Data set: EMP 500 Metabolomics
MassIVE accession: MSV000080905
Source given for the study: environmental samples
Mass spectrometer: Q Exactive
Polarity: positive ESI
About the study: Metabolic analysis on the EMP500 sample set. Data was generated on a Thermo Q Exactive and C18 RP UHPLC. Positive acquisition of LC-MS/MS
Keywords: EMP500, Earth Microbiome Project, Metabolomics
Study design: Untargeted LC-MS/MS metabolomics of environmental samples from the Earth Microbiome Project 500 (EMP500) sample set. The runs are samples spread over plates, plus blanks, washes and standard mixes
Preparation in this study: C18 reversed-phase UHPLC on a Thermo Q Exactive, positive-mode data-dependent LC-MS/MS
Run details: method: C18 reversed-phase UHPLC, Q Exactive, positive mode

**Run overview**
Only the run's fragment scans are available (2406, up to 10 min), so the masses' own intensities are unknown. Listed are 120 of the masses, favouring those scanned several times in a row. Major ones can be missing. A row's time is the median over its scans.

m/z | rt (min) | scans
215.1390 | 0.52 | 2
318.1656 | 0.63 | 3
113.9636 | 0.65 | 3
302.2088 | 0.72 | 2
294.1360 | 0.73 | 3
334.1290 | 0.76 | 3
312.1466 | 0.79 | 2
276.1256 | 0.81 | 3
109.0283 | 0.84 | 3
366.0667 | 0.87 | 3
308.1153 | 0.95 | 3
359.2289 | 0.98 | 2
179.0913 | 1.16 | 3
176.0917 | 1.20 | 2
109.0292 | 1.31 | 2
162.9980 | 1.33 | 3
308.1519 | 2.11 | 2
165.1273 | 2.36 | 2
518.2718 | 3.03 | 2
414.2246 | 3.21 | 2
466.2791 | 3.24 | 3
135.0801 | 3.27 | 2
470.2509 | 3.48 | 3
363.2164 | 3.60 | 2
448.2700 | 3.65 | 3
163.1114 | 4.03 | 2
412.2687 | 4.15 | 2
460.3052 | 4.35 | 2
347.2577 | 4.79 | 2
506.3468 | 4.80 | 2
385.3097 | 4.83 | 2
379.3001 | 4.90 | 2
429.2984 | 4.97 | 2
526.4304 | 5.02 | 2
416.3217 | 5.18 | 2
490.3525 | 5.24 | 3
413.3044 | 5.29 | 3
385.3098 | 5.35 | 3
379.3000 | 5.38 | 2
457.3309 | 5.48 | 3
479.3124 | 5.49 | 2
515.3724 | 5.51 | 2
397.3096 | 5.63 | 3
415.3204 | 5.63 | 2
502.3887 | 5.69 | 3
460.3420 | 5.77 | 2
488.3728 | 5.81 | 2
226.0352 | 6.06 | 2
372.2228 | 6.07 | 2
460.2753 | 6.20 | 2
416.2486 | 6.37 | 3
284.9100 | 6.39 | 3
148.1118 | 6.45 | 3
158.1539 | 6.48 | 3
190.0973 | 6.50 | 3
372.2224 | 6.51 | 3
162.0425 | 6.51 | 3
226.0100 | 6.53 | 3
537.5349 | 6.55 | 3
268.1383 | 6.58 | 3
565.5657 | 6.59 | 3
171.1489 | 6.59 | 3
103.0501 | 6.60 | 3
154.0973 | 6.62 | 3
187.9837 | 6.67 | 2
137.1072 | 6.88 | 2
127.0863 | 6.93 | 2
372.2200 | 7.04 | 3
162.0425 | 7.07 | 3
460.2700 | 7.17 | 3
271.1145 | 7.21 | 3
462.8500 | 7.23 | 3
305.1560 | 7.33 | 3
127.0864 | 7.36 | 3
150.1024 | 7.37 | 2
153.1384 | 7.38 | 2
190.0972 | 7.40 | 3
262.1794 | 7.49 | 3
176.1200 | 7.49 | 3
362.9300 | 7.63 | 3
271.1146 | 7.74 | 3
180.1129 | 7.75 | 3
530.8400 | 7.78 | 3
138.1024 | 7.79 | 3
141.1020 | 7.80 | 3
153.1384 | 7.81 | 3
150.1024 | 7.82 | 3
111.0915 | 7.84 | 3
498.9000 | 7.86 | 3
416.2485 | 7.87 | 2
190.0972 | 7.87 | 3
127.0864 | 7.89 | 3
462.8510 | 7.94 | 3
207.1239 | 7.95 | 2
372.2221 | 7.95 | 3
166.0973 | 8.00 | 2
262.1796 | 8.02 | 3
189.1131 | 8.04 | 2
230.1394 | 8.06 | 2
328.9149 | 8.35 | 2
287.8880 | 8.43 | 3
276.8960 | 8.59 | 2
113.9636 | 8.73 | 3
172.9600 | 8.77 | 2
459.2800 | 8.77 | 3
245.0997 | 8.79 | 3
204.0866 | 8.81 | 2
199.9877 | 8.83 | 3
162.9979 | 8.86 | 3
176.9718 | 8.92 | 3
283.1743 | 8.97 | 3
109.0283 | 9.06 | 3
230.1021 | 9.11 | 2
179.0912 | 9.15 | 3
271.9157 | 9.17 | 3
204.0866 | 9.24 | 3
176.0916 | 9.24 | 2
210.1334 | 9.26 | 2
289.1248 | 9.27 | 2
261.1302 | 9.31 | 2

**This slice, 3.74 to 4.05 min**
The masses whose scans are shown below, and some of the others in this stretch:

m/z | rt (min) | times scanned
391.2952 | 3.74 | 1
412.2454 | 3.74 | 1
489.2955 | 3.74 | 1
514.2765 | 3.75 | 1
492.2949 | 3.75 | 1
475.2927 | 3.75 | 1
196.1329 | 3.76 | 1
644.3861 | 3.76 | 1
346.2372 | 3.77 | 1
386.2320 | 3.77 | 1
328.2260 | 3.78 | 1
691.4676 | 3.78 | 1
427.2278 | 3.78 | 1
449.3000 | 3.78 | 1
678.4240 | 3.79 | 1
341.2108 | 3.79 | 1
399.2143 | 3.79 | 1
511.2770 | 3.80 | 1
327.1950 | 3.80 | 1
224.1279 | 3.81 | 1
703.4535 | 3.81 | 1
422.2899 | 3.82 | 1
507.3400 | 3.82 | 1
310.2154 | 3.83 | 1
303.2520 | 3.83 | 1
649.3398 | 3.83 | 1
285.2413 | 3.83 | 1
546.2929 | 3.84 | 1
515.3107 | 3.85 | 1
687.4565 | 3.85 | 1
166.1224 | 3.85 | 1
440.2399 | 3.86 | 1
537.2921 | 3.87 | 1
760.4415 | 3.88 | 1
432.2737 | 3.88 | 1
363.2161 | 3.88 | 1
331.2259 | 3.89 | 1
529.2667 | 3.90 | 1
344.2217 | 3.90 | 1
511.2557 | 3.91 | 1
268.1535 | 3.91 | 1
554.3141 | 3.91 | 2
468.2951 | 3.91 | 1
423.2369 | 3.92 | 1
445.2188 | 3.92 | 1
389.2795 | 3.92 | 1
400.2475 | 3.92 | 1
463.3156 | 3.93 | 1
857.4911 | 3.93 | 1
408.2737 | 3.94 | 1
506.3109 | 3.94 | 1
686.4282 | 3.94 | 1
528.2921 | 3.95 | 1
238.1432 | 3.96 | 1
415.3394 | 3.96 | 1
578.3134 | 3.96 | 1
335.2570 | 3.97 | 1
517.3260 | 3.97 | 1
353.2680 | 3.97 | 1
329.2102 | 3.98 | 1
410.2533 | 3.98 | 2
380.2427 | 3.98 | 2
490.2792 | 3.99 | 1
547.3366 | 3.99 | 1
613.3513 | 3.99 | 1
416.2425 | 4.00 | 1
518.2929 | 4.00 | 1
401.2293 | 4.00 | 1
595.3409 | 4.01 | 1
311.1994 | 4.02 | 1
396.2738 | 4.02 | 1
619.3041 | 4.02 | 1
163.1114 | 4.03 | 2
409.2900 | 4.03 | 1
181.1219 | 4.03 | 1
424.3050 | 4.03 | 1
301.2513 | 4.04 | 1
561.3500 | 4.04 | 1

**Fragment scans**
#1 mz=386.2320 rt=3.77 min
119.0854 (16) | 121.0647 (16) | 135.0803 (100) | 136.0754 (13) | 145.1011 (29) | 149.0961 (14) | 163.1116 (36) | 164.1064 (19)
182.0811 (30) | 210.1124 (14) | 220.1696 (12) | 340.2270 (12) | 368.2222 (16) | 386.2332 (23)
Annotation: Composition C23H32NO4+; not identified further.
Peak formulas, by exact mass:
- m/z 386.2332 C23H32NO4+ (precursor)
- m/z 368.2222 C23H30NO3+
- m/z 340.2270 C22H30NO2+
- m/z 220.1696 C14H22NO+
- m/z 210.1124 C11H16NO3+
- m/z 182.0811 C9H12NO3+
- m/z 164.1064 C10H14NO+
- m/z 163.1116 C11H15O+
- m/z 149.0961 C10H13O+
- m/z 145.1011 C11H13+
- m/z 136.0754 C8H10NO+
- m/z 135.0803 C9H11O+
- m/z 121.0647 C8H9O+
- m/z 119.0854 C9H11+

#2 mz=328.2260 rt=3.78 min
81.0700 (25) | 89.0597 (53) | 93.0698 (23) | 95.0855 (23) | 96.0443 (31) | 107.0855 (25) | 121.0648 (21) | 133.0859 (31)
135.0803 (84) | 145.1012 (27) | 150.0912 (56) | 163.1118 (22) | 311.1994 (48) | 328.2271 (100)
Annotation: Composition C21H30NO2+; not identified further.
Peak formulas, by exact mass:
- m/z 328.2271 C21H30NO2+ (precursor)
- m/z 311.1994 C21H27O2+
- m/z 163.1118 C11H15O+
- m/z 150.0912 C9H12NO+
- m/z 145.1012 C11H13+
- m/z 135.0803 C9H11O+
- m/z 121.0648 C8H9O+
- m/z 107.0855 C8H11+
- m/z 96.0443 C5H6NO+
- m/z 95.0855 C7H11+
- m/z 93.0698 C7H9+
- m/z 81.0700 C6H9+

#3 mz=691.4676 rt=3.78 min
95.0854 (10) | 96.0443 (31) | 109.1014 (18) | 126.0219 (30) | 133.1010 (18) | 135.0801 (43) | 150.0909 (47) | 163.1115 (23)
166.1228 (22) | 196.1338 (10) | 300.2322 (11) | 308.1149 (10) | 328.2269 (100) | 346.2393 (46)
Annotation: Fragments with one fitting formula: 166.1228 C10H16NO+, 163.1115 C11H15O+, 133.1010 C10H13+, 109.1014 C8H13+, 96.0443 C5H6NO+, 95.0854 C7H11+.

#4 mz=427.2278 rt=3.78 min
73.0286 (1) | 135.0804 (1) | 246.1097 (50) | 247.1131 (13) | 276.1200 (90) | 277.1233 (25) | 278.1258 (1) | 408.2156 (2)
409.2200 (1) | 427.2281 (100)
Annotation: Best ion formula, uncertain: C23H33NNaO5+. The selected precursor is its M+1 isotope peak.

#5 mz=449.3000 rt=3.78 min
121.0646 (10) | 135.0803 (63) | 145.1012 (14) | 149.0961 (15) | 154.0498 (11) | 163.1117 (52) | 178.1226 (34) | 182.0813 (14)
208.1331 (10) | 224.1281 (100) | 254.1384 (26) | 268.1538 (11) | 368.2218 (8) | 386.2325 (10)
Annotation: Likely formula C25H37NO5 ([M+NH4]+, ion C25H41N2O5+).
Peak formulas, by exact mass:
- m/z 386.2325 C23H32NO4+
- m/z 368.2218 C23H30NO3+
- m/z 268.1538 C14H22NO4+
- m/z 254.1384 C13H20NO4+
- m/z 224.1281 C12H18NO3+
- m/z 208.1331 C12H18NO2+
- m/z 182.0813 C9H12NO3+
- m/z 178.1226 C11H16NO+
- m/z 163.1117 C11H15O+
- m/z 154.0498 C7H8NO3+
- m/z 149.0961 C10H13O+
- m/z 145.1012 C11H13+
- m/z 135.0803 C9H11O+
- m/z 121.0646 C8H9O+

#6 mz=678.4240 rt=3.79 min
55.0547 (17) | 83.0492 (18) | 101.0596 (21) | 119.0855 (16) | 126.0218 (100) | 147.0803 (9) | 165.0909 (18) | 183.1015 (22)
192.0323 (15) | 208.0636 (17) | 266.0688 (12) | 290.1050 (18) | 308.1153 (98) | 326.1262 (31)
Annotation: Best ion formula, uncertain: C34H64NO10S+.
Peak formulas, by exact mass:
- m/z 326.1262 C12H24NO7S+
- m/z 308.1153 C12H22NO6S+
- m/z 290.1050 C12H20NO5S+
- m/z 266.0688 C9H16NO6S+
- m/z 208.0636 C7H14NO4S+
- m/z 192.0323 C6H10NO4S+
- m/z 183.1015 C10H15O3+
- m/z 165.0909 C10H13O2+
- m/z 147.0803 C10H11O+
- m/z 126.0218 C2H8NO3S+
- m/z 119.0855 C9H11+
- m/z 101.0596 C5H9O2+
- m/z 83.0492 C5H7O+
- m/z 55.0547 C4H7+

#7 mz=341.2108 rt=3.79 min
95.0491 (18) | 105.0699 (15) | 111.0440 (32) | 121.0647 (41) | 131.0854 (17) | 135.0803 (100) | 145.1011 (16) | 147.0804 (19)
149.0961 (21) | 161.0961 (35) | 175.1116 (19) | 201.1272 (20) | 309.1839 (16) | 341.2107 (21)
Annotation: Composition C22H29O3+; not identified further.
Peak formulas, by exact mass:
- m/z 341.2107 C22H29O3+ (precursor)
- m/z 309.1839 C21H25O2+
- m/z 201.1272 C14H17O+
- m/z 175.1116 C12H15O+
- m/z 161.0961 C11H13O+
- m/z 149.0961 C10H13O+
- m/z 147.0804 C10H11O+
- m/z 145.1011 C11H13+
- m/z 135.0803 C9H11O+
- m/z 131.0854 C10H11+
- m/z 121.0647 C8H9O+
- m/z 111.0440 C6H7O2+
- m/z 105.0699 C8H9+
- m/z 95.0491 C6H7O+

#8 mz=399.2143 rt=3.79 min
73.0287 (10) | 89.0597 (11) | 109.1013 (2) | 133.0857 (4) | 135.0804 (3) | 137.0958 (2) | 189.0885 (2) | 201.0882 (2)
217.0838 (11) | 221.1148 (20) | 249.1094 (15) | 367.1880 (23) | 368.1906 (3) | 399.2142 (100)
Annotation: Likely formula C22H32O5 ([M+Na]+, ion C22H32NaO5+).
Peak formulas, by exact mass:
- m/z 399.2142 C22H32NaO5+ (precursor)
- m/z 367.1880 C21H28NaO4+
- m/z 249.1094 C12H18NaO4+
- m/z 221.1148 C11H18NaO3+
- m/z 217.0838 C11H14NaO3+
- m/z 201.0882 C11H14NaO2+
- m/z 189.0885 C10H14NaO2+
- m/z 137.0958 C9H13O+
- m/z 135.0804 C9H11O+
- m/z 109.1013 C8H13+
- m/z 73.0287 C3H5O2+

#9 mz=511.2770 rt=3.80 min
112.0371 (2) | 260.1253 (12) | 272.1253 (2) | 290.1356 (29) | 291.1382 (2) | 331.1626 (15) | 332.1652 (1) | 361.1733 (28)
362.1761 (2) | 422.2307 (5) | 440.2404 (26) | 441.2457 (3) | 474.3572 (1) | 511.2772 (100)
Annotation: Best ion formula, uncertain: C27H40N2NaO6+. Another ion of the same compound would help confirm this.
Peak formulas, by exact mass:
- m/z 511.2772 C27H40N2NaO6+ (precursor)
- m/z 440.2404 C24H35NNaO5+
- m/z 361.1733 C17H26N2NaO5+
- m/z 331.1626 C16H24N2NaO4+
- m/z 290.1356 C14H21NNaO4+
- m/z 272.1253 C14H19NNaO3+
- m/z 260.1253 C13H19NNaO3+
- m/z 112.0371 C3H7NNaO2+

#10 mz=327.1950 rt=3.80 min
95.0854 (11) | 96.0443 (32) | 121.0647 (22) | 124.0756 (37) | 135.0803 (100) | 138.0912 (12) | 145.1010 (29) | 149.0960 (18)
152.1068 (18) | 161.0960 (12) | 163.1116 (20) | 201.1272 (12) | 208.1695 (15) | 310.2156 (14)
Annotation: Best ion formula, uncertain: C21H27O3+.
Possible structures (probability):
- CC(=O)C1CCC2C3CCC4=CC(=O)C=CC4(C)C3C(=O)CC12C as [M+H]+, p=14%
- CC12C=CC(=O)C=C1C(CC=O)CC1C2CCC2(C)C(=O)CCC12 as [M+H]+, p=8%
- 1,11-bis(furan-3-yl)-4,8-dimethylundeca-3,7-dien-6-one, CC(=CC(=O)CC(C)=CCCc1ccoc1)CCCc1ccoc1 as [M+H]+, p=7%
- CC1CC2C(C(O)CC3(C)C(C(=O)O)CCC23)C2(C)C=CC(=O)C=C12 as [M+H-H2O]+, p=5%
- 1,11-bis(furan-3-yl)-4,8-dimethylundeca-3,8-dien-6-one, CC(=CCCc1ccoc1)CC(=O)CC(C)=CCCc1ccoc1 as [M+H]+, p=4%
- not listed, p=62%
Peak formulas, by exact mass:
- m/z 201.1272 C14H17O+
- m/z 163.1116 C11H15O+
- m/z 161.0960 C11H13O+
- m/z 149.0960 C10H13O+
- m/z 145.1010 C11H13+
- m/z 135.0803 C9H11O+
- m/z 121.0647 C8H9O+
- m/z 95.0854 C7H11+

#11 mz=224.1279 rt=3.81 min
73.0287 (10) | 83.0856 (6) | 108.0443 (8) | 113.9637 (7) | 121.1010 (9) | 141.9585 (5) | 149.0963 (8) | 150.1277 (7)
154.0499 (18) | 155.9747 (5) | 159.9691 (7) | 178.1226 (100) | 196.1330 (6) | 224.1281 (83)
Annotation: Composition C12H18NO3+; not identified further.
Peak formulas, by exact mass:
- m/z 224.1281 C12H18NO3+ (precursor)
- m/z 196.1330 C11H18NO2+
- m/z 178.1226 C11H16NO+
- m/z 154.0499 C7H8NO3+
- m/z 150.1277 C10H16N+
- m/z 149.0963 C10H13O+
- m/z 121.1010 C9H13+
- m/z 108.0443 C6H6NO+
- m/z 83.0856 C6H11+
- m/z 73.0287 C3H5O2+

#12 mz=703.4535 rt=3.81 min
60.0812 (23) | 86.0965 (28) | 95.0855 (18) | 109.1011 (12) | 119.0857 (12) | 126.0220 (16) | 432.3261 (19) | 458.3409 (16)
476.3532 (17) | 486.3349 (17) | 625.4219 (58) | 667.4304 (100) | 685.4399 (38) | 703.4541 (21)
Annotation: Fragments with one fitting formula: 119.0857 C9H11+, 109.1011 C8H13+, 95.0855 C7H11+, 86.0965 C5H12N+, 60.0812 C3H10N+.

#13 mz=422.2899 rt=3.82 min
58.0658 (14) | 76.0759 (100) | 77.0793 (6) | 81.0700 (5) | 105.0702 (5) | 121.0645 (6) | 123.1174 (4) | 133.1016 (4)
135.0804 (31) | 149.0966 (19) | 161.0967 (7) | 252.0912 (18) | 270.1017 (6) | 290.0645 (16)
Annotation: Best ion formula, uncertain: C24H40NO5+.
Possible structures for C24H39NO5 [M+H]+ (probability):
- CC1C(=CC(=O)N(C)CCO)CCC2C3(C)CCC(O)C(C)(C)C3C(=O)C(O)C12C, p=10%
- COC(=O)C1(C)C(O)CCC2(C)C3CCC(=CC(=O)N(C)CCO)C(C)C3CCC21, p=5%
- Erythrophleine, CNCCOC(=O)C=C1CCC2C(C(O)CC3C(C)(C(=O)OC)CCCC23C)C1C, p=3%
- not listed, p=82%
Peak formulas, by exact mass:
- m/z 161.0967 C11H13O+
- m/z 149.0966 C10H13O+
- m/z 135.0804 C9H11O+
- m/z 133.1016 C10H13+
- m/z 123.1174 C9H15+
- m/z 121.0645 C8H9O+
- m/z 105.0702 C8H9+
- m/z 81.0700 C6H9+
- m/z 76.0759 C3H10NO+
- m/z 58.0658 C3H8N+

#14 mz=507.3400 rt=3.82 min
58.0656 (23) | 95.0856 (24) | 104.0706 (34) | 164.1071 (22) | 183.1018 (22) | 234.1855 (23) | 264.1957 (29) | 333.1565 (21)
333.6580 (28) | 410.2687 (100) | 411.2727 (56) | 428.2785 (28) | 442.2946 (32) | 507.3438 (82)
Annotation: Fragments with one fitting formula: 164.1071 C10H14NO+, 104.0706 C4H10NO2+, 95.0856 C7H11+, 58.0656 C3H8N+.

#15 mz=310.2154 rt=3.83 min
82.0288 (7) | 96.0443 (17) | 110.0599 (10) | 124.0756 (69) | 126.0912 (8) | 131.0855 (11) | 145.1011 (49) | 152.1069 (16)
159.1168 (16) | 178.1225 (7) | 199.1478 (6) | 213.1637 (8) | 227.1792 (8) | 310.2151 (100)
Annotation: Composition C21H28NO+; not identified further.
Peak formulas, by exact mass:
- m/z 310.2151 C21H28NO+ (precursor)
- m/z 227.1792 C17H23+
- m/z 213.1637 C16H21+
- m/z 199.1478 C15H19+
- m/z 178.1225 C11H16NO+
- m/z 159.1168 C12H15+
- m/z 152.1069 C9H14NO+
- m/z 145.1011 C11H13+
- m/z 131.0855 C10H11+
- m/z 126.0912 C7H12NO+
- m/z 124.0756 C7H10NO+
- m/z 110.0599 C6H8NO+
- m/z 96.0443 C5H6NO+
- m/z 82.0288 C4H4NO+

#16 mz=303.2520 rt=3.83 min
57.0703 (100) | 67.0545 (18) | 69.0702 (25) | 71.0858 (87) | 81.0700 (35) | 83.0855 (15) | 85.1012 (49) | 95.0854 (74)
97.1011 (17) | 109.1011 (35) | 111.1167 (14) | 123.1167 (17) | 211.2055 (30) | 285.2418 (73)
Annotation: MG 14:0, C17H34O4, [M+H]+ (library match).
Peak formulas, by exact mass:
- m/z 285.2418 C17H33O3+
- m/z 211.2055 C14H27O+
- m/z 123.1167 C9H15+
- m/z 111.1167 C8H15+
- m/z 109.1011 C8H13+
- m/z 97.1011 C7H13+
- m/z 95.0854 C7H11+
- m/z 85.1012 C6H13+
- m/z 83.0855 C6H11+
- m/z 81.0700 C6H9+
- m/z 71.0858 C5H11+
- m/z 69.0702 C5H9+
- m/z 67.0545 C5H7+
- m/z 57.0703 C4H9+

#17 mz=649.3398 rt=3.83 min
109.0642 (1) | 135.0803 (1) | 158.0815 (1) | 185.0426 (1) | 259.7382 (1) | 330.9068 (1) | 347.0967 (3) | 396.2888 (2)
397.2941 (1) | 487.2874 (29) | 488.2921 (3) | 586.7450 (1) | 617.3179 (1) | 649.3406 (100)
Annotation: Likely formula C29H54O14 ([M+Na]+, ion C29H54NaO14+).
Peak formulas, by exact mass:
- m/z 649.3406 C29H54NaO14+ (precursor)
- m/z 487.2874 C23H44NaO9+
- m/z 397.2941 C23H41O5+
- m/z 347.0967 C14H19O10+
- m/z 135.0803 C9H11O+

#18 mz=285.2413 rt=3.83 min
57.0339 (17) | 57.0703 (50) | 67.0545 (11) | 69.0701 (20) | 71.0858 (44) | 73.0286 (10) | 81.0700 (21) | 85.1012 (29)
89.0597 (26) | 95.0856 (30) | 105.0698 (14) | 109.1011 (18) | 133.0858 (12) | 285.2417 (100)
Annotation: Elutes with scan 16, and the two masses fit one molecule, C17H34O4, as [M+H]+ there and [M+H-H2O]+ here. So this ion is probably C17H33O3+.
Peak formulas, by exact mass:
- m/z 285.2417 C17H33O3+ (precursor)
- m/z 109.1011 C8H13+
- m/z 105.0698 C8H9+
- m/z 95.0856 C7H11+
- m/z 85.1012 C6H13+
- m/z 81.0700 C6H9+
- m/z 73.0286 C3H5O2+
- m/z 71.0858 C5H11+
- m/z 69.0701 C5H9+
- m/z 67.0545 C5H7+
- m/z 57.0703 C4H9+
- m/z 57.0339 C3H5O+

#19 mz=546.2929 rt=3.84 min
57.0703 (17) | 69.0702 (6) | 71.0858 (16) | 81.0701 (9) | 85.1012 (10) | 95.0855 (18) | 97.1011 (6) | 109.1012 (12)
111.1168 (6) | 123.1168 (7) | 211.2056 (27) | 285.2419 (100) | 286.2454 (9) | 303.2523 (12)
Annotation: A weak lead: SQMG 14:0, C23H44O11S, [M+NH4]+.
Peak formulas, by exact mass:
- m/z 303.2523 C17H35O4+
- m/z 285.2419 C17H33O3+
- m/z 211.2056 C14H27O+
- m/z 123.1168 C9H15+
- m/z 111.1168 C8H15+
- m/z 109.1012 C8H13+
- m/z 97.1011 C7H13+
- m/z 95.0855 C7H11+
- m/z 85.1012 C6H13+
- m/z 81.0701 C6H9+
- m/z 71.0858 C5H11+
- m/z 69.0702 C5H9+
- m/z 57.0703 C4H9+

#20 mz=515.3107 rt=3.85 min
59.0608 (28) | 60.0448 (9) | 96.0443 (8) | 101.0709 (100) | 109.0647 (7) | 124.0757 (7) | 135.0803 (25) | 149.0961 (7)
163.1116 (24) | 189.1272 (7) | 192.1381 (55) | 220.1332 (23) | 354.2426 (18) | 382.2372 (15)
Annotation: Best ion formula, uncertain: C29H43N2O6+.
Peak formulas, by exact mass:
- m/z 382.2372 C24H32NO3+
- m/z 354.2426 C23H32NO2+
- m/z 220.1332 C13H18NO2+
- m/z 192.1381 C12H18NO+
- m/z 189.1272 C13H17O+
- m/z 163.1116 C11H15O+
- m/z 149.0961 C10H13O+
- m/z 135.0803 C9H11O+
- m/z 124.0757 C7H10NO+
- m/z 109.0647 C7H9O+
- m/z 101.0709 C4H9N2O+
- m/z 96.0443 C5H6NO+
- m/z 60.0448 C2H6NO+
- m/z 59.0608 C2H7N2+

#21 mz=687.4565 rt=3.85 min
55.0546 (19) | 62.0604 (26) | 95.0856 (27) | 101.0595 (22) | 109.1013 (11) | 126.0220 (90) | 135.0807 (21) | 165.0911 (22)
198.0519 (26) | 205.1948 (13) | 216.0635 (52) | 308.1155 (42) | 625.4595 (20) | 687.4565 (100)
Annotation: Fragments with one fitting formula: 135.0807 C9H11O+, 109.1013 C8H13+, 101.0595 C5H9O2+, 95.0856 C7H11+, 62.0604 C2H8NO+, 55.0546 C4H7+.

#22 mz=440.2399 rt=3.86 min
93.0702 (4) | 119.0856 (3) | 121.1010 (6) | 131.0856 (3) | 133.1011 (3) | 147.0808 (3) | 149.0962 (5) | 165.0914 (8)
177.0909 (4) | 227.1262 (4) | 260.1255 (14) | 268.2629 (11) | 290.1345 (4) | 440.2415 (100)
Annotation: Composition C24H35NNaO5+; not identified further. Another ion of the same compound would help confirm this.
Peak formulas, by exact mass:
- m/z 440.2415 C24H35NNaO5+ (precursor)
- m/z 260.1255 C13H19NNaO3+
- m/z 227.1262 C10H20NaO4+
- m/z 177.0909 C11H13O2+
- m/z 165.0914 C10H13O2+
- m/z 149.0962 C10H13O+
- m/z 147.0808 C10H11O+
- m/z 133.1011 C10H13+
- m/z 131.0856 C10H11+
- m/z 121.1010 C9H13+
- m/z 119.0856 C9H11+
- m/z 93.0702 C7H9+

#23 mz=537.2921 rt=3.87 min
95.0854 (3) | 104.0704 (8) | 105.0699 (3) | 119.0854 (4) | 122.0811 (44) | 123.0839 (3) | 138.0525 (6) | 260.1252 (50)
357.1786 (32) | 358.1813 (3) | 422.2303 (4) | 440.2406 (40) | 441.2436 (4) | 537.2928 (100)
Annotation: Best ion formula, uncertain: C29H42N2NaO6+. Another ion of the same compound would help confirm this.
Peak formulas, by exact mass:
- m/z 537.2928 C29H42N2NaO6+ (precursor)
- m/z 440.2406 C24H35NNaO5+
- m/z 422.2303 C24H33NNaO4+
- m/z 357.1786 C18H26N2NaO4+
- m/z 260.1252 C13H19NNaO3+
- m/z 138.0525 C5H9NNaO2+
- m/z 122.0811 C4H12NO3+
- m/z 119.0854 C9H11+
- m/z 105.0699 C8H9+
- m/z 104.0704 C4H10NO2+
- m/z 95.0854 C7H11+

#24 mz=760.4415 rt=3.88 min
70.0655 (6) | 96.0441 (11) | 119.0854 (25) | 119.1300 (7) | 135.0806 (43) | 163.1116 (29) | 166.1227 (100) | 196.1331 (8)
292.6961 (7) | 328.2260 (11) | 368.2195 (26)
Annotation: Fragments with one fitting formula: 166.1227 C10H16NO+, 163.1116 C11H15O+, 135.0806 C9H11O+, 119.0854 C9H11+, 96.0441 C5H6NO+, 70.0655 C4H8N+.

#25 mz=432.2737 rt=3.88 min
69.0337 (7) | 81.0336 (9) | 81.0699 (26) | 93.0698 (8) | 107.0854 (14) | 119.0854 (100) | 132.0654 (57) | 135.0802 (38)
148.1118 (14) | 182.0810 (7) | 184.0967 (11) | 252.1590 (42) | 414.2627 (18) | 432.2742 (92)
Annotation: Best ion formula, uncertain: C25H38NO5+.
Peak formulas, by exact mass:
- m/z 432.2742 C25H38NO5+ (precursor)
- m/z 414.2627 C25H36NO4+
- m/z 252.1590 C14H22NO3+
- m/z 184.0967 C9H14NO3+
- m/z 182.0810 C9H12NO3+
- m/z 148.1118 C10H14N+
- m/z 135.0802 C9H11O+
- m/z 132.0654 C5H10NO3+
- m/z 119.0854 C9H11+
- m/z 107.0854 C8H11+
- m/z 93.0698 C7H9+
- m/z 81.0699 C6H9+
- m/z 81.0336 C5H5O+
- m/z 69.0337 C4H5O+

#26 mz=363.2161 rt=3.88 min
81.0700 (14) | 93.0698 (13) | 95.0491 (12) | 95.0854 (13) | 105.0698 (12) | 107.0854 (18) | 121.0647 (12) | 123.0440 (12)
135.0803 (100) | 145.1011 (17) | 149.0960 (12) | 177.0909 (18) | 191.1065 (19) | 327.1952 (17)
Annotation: Likely formula C21H30O5 ([M+H]+, ion C21H31O5+).
Peak formulas, by exact mass:
- m/z 327.1952 C21H27O3+
- m/z 191.1065 C12H15O2+
- m/z 177.0909 C11H13O2+
- m/z 149.0960 C10H13O+
- m/z 145.1011 C11H13+
- m/z 135.0803 C9H11O+
- m/z 123.0440 C7H7O2+
- m/z 121.0647 C8H9O+
- m/z 107.0854 C8H11+
- m/z 105.0698 C8H9+
- m/z 95.0854 C7H11+
- m/z 95.0491 C6H7O+
- m/z 93.0698 C7H9+
- m/z 81.0700 C6H9+

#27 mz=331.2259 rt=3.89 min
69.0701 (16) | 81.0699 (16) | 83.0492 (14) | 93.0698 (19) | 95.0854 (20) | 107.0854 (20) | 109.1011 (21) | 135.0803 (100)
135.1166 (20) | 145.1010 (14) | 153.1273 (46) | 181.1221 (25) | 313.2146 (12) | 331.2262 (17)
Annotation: Composition C21H31O3+; not identified further.
Peak formulas, by exact mass:
- m/z 331.2262 C21H31O3+ (precursor)
- m/z 181.1221 C11H17O2+
- m/z 153.1273 C10H17O+
- m/z 145.1010 C11H13+
- m/z 135.1166 C10H15+
- m/z 135.0803 C9H11O+
- m/z 109.1011 C8H13+
- m/z 107.0854 C8H11+
- m/z 95.0854 C7H11+
- m/z 93.0698 C7H9+
- m/z 83.0492 C5H7O+
- m/z 81.0699 C6H9+
- m/z 69.0701 C5H9+

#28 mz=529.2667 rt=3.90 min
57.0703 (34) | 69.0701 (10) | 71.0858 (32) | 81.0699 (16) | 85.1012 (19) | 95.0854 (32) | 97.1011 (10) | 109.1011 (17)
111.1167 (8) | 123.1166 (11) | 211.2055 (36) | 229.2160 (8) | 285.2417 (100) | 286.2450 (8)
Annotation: Comes out with scan 19, and the two masses fit one molecule, C23H44O11S, as [M+NH4]+ there and [M+H]+ here. Likely the lipid SQMG 14:0 (C23H44O11S, [M+H]+).
Peak formulas, by exact mass:
- m/z 285.2417 C17H33O3+
- m/z 229.2160 C14H29O2+
- m/z 211.2055 C14H27O+
- m/z 123.1166 C9H15+
- m/z 111.1167 C8H15+
- m/z 109.1011 C8H13+
- m/z 97.1011 C7H13+
- m/z 95.0854 C7H11+
- m/z 85.1012 C6H13+
- m/z 81.0699 C6H9+
- m/z 71.0858 C5H11+
- m/z 69.0701 C5H9+
- m/z 57.0703 C4H9+

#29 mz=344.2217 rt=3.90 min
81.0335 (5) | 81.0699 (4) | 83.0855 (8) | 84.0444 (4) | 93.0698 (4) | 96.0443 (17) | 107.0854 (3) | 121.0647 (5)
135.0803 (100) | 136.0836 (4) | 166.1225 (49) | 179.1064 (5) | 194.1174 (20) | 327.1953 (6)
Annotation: Composition C21H30NO3+; not identified further.
Peak formulas, by exact mass:
- m/z 327.1953 C21H27O3+
- m/z 194.1174 C11H16NO2+
- m/z 179.1064 C11H15O2+
- m/z 166.1225 C10H16NO+
- m/z 135.0803 C9H11O+
- m/z 121.0647 C8H9O+
- m/z 96.0443 C5H6NO+
- m/z 83.0855 C6H11+
- m/z 81.0699 C6H9+
- m/z 81.0335 C5H5O+

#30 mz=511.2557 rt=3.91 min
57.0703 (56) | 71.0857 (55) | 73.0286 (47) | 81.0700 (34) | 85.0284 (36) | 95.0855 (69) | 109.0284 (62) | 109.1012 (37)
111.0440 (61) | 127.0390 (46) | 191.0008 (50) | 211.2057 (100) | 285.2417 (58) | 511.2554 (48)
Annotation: Appears at about the same time as scan 19, and together they fit one molecule, C23H44O11S, as [M+NH4]+ there and [M+H-H2O]+ here. A weak lead: SQMG 14:0, C23H44O11S, [M+H-H2O]+.
Peak formulas, by exact mass:
- m/z 511.2554 C23H43O10S+ (precursor)
- m/z 285.2417 C17H33O3+
- m/z 211.2057 C14H27O+
- m/z 191.0008 C6H7O5S+
- m/z 127.0390 C6H7O3+
- m/z 111.0440 C6H7O2+
- m/z 109.1012 C8H13+
- m/z 109.0284 C6H5O2+
- m/z 95.0855 C7H11+
- m/z 85.0284 C4H5O2+
- m/z 81.0700 C6H9+
- m/z 73.0286 C3H5O2+
- m/z 71.0857 C5H11+
- m/z 57.0703 C4H9+

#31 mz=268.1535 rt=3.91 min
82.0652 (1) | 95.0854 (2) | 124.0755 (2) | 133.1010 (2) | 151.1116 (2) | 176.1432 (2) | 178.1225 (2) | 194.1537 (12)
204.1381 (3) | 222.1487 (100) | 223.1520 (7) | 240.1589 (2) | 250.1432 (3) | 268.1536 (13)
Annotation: Composition C14H22NO4+; not identified further.
Peak formulas, by exact mass:
- m/z 268.1536 C14H22NO4+ (precursor)
- m/z 222.1487 C13H20NO2+
- m/z 194.1537 C12H20NO+

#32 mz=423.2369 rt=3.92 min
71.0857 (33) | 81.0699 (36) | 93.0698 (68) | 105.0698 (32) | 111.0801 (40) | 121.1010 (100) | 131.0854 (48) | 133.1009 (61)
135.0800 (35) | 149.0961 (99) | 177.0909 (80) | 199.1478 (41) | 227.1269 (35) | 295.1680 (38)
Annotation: Best ion formula, uncertain: C23H35O7+.
Peak formulas, by exact mass:
- m/z 295.1680 C20H23O2+
- m/z 227.1269 C12H19O4+
- m/z 199.1478 C15H19+
- m/z 177.0909 C11H13O2+
- m/z 149.0961 C10H13O+
- m/z 135.0800 C9H11O+
- m/z 133.1009 C10H13+
- m/z 131.0854 C10H11+
- m/z 121.1010 C9H13+
- m/z 111.0801 C7H11O+
- m/z 105.0698 C8H9+
- m/z 93.0698 C7H9+
- m/z 81.0699 C6H9+
- m/z 71.0857 C5H11+

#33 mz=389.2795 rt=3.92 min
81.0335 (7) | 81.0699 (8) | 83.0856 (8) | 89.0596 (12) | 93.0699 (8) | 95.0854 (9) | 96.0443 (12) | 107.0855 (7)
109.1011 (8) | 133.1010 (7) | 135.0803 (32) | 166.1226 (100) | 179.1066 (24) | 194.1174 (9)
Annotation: Ranked ion formulas (unconfirmed): C23H37N2O3+ 0.77. Top candidate: [M+H]+ of C23H36N2O3. Under C23H37N2O3+: peaks explained: 194.1174 C11H16NO2+, 179.1066 C11H15O2+, 166.1226 C10H16NO+, 135.0803 C9H11O+, 133.1010 C10H13+, 109.1011 C8H13+, 107.0855 C8H11+, 96.0443 C5H6NO+, 95.0854 C7H11+, 93.0699 C7H9+, 83.0856 C6H11+, 81.0699 C6H9+, 81.0335 C5H5O+.

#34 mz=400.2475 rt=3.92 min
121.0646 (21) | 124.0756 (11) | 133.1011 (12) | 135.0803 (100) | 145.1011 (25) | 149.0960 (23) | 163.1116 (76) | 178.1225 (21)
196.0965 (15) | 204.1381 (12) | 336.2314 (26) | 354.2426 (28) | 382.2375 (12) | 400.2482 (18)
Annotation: Composition C24H34NO4+; not identified further.
Peak formulas, by exact mass:
- m/z 400.2482 C24H34NO4+ (precursor)
- m/z 382.2375 C24H32NO3+
- m/z 354.2426 C23H32NO2+
- m/z 336.2314 C23H30NO+
- m/z 204.1381 C13H18NO+
- m/z 196.0965 C10H14NO3+
- m/z 178.1225 C11H16NO+
- m/z 163.1116 C11H15O+
- m/z 149.0960 C10H13O+
- m/z 145.1011 C11H13+
- m/z 135.0803 C9H11O+
- m/z 133.1011 C10H13+
- m/z 124.0756 C7H10NO+
- m/z 121.0646 C8H9O+

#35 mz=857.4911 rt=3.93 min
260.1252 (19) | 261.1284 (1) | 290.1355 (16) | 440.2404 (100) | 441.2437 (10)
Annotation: Best ion formula, uncertain: C48H70N2NaO10+.
Peak formulas, by exact mass:
- m/z 440.2404 C24H35NNaO5+
- m/z 290.1355 C14H21NNaO4+
- m/z 260.1252 C13H19NNaO3+

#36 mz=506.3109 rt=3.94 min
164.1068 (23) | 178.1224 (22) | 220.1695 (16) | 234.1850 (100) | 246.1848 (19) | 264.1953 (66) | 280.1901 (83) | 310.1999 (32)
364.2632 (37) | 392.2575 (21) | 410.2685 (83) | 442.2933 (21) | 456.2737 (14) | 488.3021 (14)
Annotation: Likely formula C28H43NO7 ([M+H]+, ion C28H44NO7+).
Peak formulas, by exact mass:
- m/z 488.3021 C28H42NO6+
- m/z 456.2737 C27H38NO5+
- m/z 442.2933 C27H40NO4+
- m/z 410.2685 C26H36NO3+
- m/z 392.2575 C26H34NO2+
- m/z 364.2632 C25H34NO+
- m/z 310.1999 C17H28NO4+
- m/z 280.1901 C16H26NO3+
- m/z 264.1953 C16H26NO2+
- m/z 246.1848 C16H24NO+
- m/z 234.1850 C15H24NO+
- m/z 220.1695 C14H22NO+
- m/z 178.1224 C11H16NO+
- m/z 164.1068 C10H14NO+

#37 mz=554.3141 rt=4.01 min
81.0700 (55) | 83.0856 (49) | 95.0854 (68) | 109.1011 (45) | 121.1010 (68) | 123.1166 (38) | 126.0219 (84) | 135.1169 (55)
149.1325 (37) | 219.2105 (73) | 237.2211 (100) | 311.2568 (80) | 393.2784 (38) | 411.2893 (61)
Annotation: Best ion formula, uncertain: C29H48NO7S+.
Peak formulas, by exact mass:
- m/z 411.2893 C27H39O3+
- m/z 393.2784 C27H37O2+
- m/z 311.2568 C19H35O3+
- m/z 237.2211 C16H29O+
- m/z 219.2105 C16H27+
- m/z 149.1325 C11H17+
- m/z 135.1169 C10H15+
- m/z 126.0219 C2H8NO3S+
- m/z 123.1166 C9H15+
- m/z 121.1010 C9H13+
- m/z 109.1011 C8H13+
- m/z 95.0854 C7H11+
- m/z 83.0856 C6H11+
- m/z 81.0700 C6H9+

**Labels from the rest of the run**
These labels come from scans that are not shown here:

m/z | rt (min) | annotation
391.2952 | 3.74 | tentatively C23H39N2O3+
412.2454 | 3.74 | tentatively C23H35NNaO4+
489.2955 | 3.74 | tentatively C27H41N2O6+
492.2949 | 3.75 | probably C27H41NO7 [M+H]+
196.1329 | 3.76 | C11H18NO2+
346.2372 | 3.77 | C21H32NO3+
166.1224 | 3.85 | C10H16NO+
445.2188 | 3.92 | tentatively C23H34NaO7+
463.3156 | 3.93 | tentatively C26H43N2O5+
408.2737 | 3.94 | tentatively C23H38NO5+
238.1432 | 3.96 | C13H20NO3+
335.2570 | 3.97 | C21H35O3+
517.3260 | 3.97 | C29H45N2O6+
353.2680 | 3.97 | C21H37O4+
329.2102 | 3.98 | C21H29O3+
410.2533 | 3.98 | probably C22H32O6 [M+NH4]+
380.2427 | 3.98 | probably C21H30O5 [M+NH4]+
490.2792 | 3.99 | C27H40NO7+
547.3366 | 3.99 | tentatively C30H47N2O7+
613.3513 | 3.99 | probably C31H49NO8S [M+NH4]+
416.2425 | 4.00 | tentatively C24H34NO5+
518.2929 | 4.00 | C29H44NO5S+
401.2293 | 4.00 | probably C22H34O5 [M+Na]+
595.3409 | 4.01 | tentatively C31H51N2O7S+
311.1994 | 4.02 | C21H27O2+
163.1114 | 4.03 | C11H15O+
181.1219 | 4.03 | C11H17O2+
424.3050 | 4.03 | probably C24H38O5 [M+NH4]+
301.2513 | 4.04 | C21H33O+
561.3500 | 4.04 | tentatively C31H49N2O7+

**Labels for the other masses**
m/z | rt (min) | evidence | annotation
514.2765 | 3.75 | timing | probably [M+Na]+ of the molecule that gives 492.2949 (C27H41NO7)
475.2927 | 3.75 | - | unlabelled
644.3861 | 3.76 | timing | probably [M+NH4]+ of the molecule that gives 649.3398 (C29H54O14)
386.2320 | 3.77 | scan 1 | C23H32NO4+
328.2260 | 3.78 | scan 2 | C21H30NO2+
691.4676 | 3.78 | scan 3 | unlabelled
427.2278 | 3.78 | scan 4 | perhaps an isotope peak of C23H33NNaO5+
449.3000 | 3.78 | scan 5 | probably C25H37NO5 [M+NH4]+
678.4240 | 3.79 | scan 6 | tentatively C34H64NO10S+
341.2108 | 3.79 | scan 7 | C22H29O3+
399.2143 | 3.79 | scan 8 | probably C22H32O5 [M+Na]+
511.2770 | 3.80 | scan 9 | tentatively C27H40N2NaO6+
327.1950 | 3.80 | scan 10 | tentatively C21H27O3+
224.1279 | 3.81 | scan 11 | C12H18NO3+
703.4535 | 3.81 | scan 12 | unlabelled
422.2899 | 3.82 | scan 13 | tentatively C24H40NO5+
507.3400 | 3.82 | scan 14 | unlabelled
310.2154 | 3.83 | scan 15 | C21H28NO+
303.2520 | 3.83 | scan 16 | putatively MG 14:0, C17H34O4 [M+H]+
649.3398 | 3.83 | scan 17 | probably C29H54O14 [M+Na]+
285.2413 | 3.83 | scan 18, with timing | probably [M+H-H2O]+ of the molecule that gives 303.2520 (putatively MG 14:0)
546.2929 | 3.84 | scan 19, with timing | probably [M+NH4]+ of the molecule that gives 529.2667 (likely SQMG 14:0)
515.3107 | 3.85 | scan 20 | tentatively C29H43N2O6+
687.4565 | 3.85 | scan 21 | unlabelled
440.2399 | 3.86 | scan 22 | probably C24H35NNaO5+
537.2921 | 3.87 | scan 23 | tentatively C29H42N2NaO6+
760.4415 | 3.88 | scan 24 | unlabelled
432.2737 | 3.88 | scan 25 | tentatively C25H38NO5+
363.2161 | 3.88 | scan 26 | probably C21H30O5 [M+H]+
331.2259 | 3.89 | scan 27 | C21H31O3+
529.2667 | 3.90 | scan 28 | likely SQMG 14:0, C23H44O11S [M+H]+
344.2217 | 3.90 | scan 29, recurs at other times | C21H30NO3+ (perhaps background, or a peak's tail)
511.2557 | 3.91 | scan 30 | tentatively SQMG 14:0, C23H44O11S [M+H-H2O]+
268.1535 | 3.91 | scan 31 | C14H22NO4+
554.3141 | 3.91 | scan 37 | tentatively C29H48NO7S+
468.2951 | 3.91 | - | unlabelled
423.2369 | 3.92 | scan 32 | tentatively C23H35O7+
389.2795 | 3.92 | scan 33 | unlabelled
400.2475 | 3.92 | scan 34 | C24H34NO4+
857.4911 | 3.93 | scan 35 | tentatively C48H70N2NaO10+
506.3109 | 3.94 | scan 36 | probably C28H43NO7 [M+H]+
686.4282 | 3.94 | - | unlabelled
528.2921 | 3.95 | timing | probably [M+Na]+ of the molecule that gives 506.3109 (C28H43NO7)
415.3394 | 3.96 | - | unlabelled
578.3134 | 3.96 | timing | probably [M+H-H2O]+ of the molecule that gives 613.3513 (C31H49NO8S)
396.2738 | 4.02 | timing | probably [M+NH4]+ of the molecule that gives 401.2293 (C22H34O5)
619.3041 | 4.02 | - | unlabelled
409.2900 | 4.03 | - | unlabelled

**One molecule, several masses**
- At 3.75 min, 2 masses probably come from one molecule, C27H41NO7: 492.2949 [M+H]+ and 514.2765 [M+Na]+.
- At 3.83 min, 2 masses probably come from one molecule, putatively MG 14:0 (C17H34O4): 303.2520 [M+H]+ and 285.2413 [M+H-H2O]+.
- At 3.83 min, 2 masses probably come from one molecule, C29H54O14: 649.3398 [M+Na]+ and 644.3861 [M+NH4]+.
- At 3.90 min, 2 masses probably come from one molecule, likely SQMG 14:0 (C23H44O11S): 529.2667 [M+H]+ and 546.2929 [M+NH4]+.
- At 3.94 min, 2 masses probably come from one molecule, C28H43NO7: 506.3109 [M+H]+ and 528.2921 [M+Na]+.
- At 3.99 min, 2 masses probably come from one molecule, C31H49NO8S: 613.3513 [M+NH4]+ and 578.3134 [M+H-H2O]+.
- At 4.00 min, 2 masses probably come from one molecule, C22H34O5: 401.2293 [M+Na]+ and 396.2738 [M+NH4]+.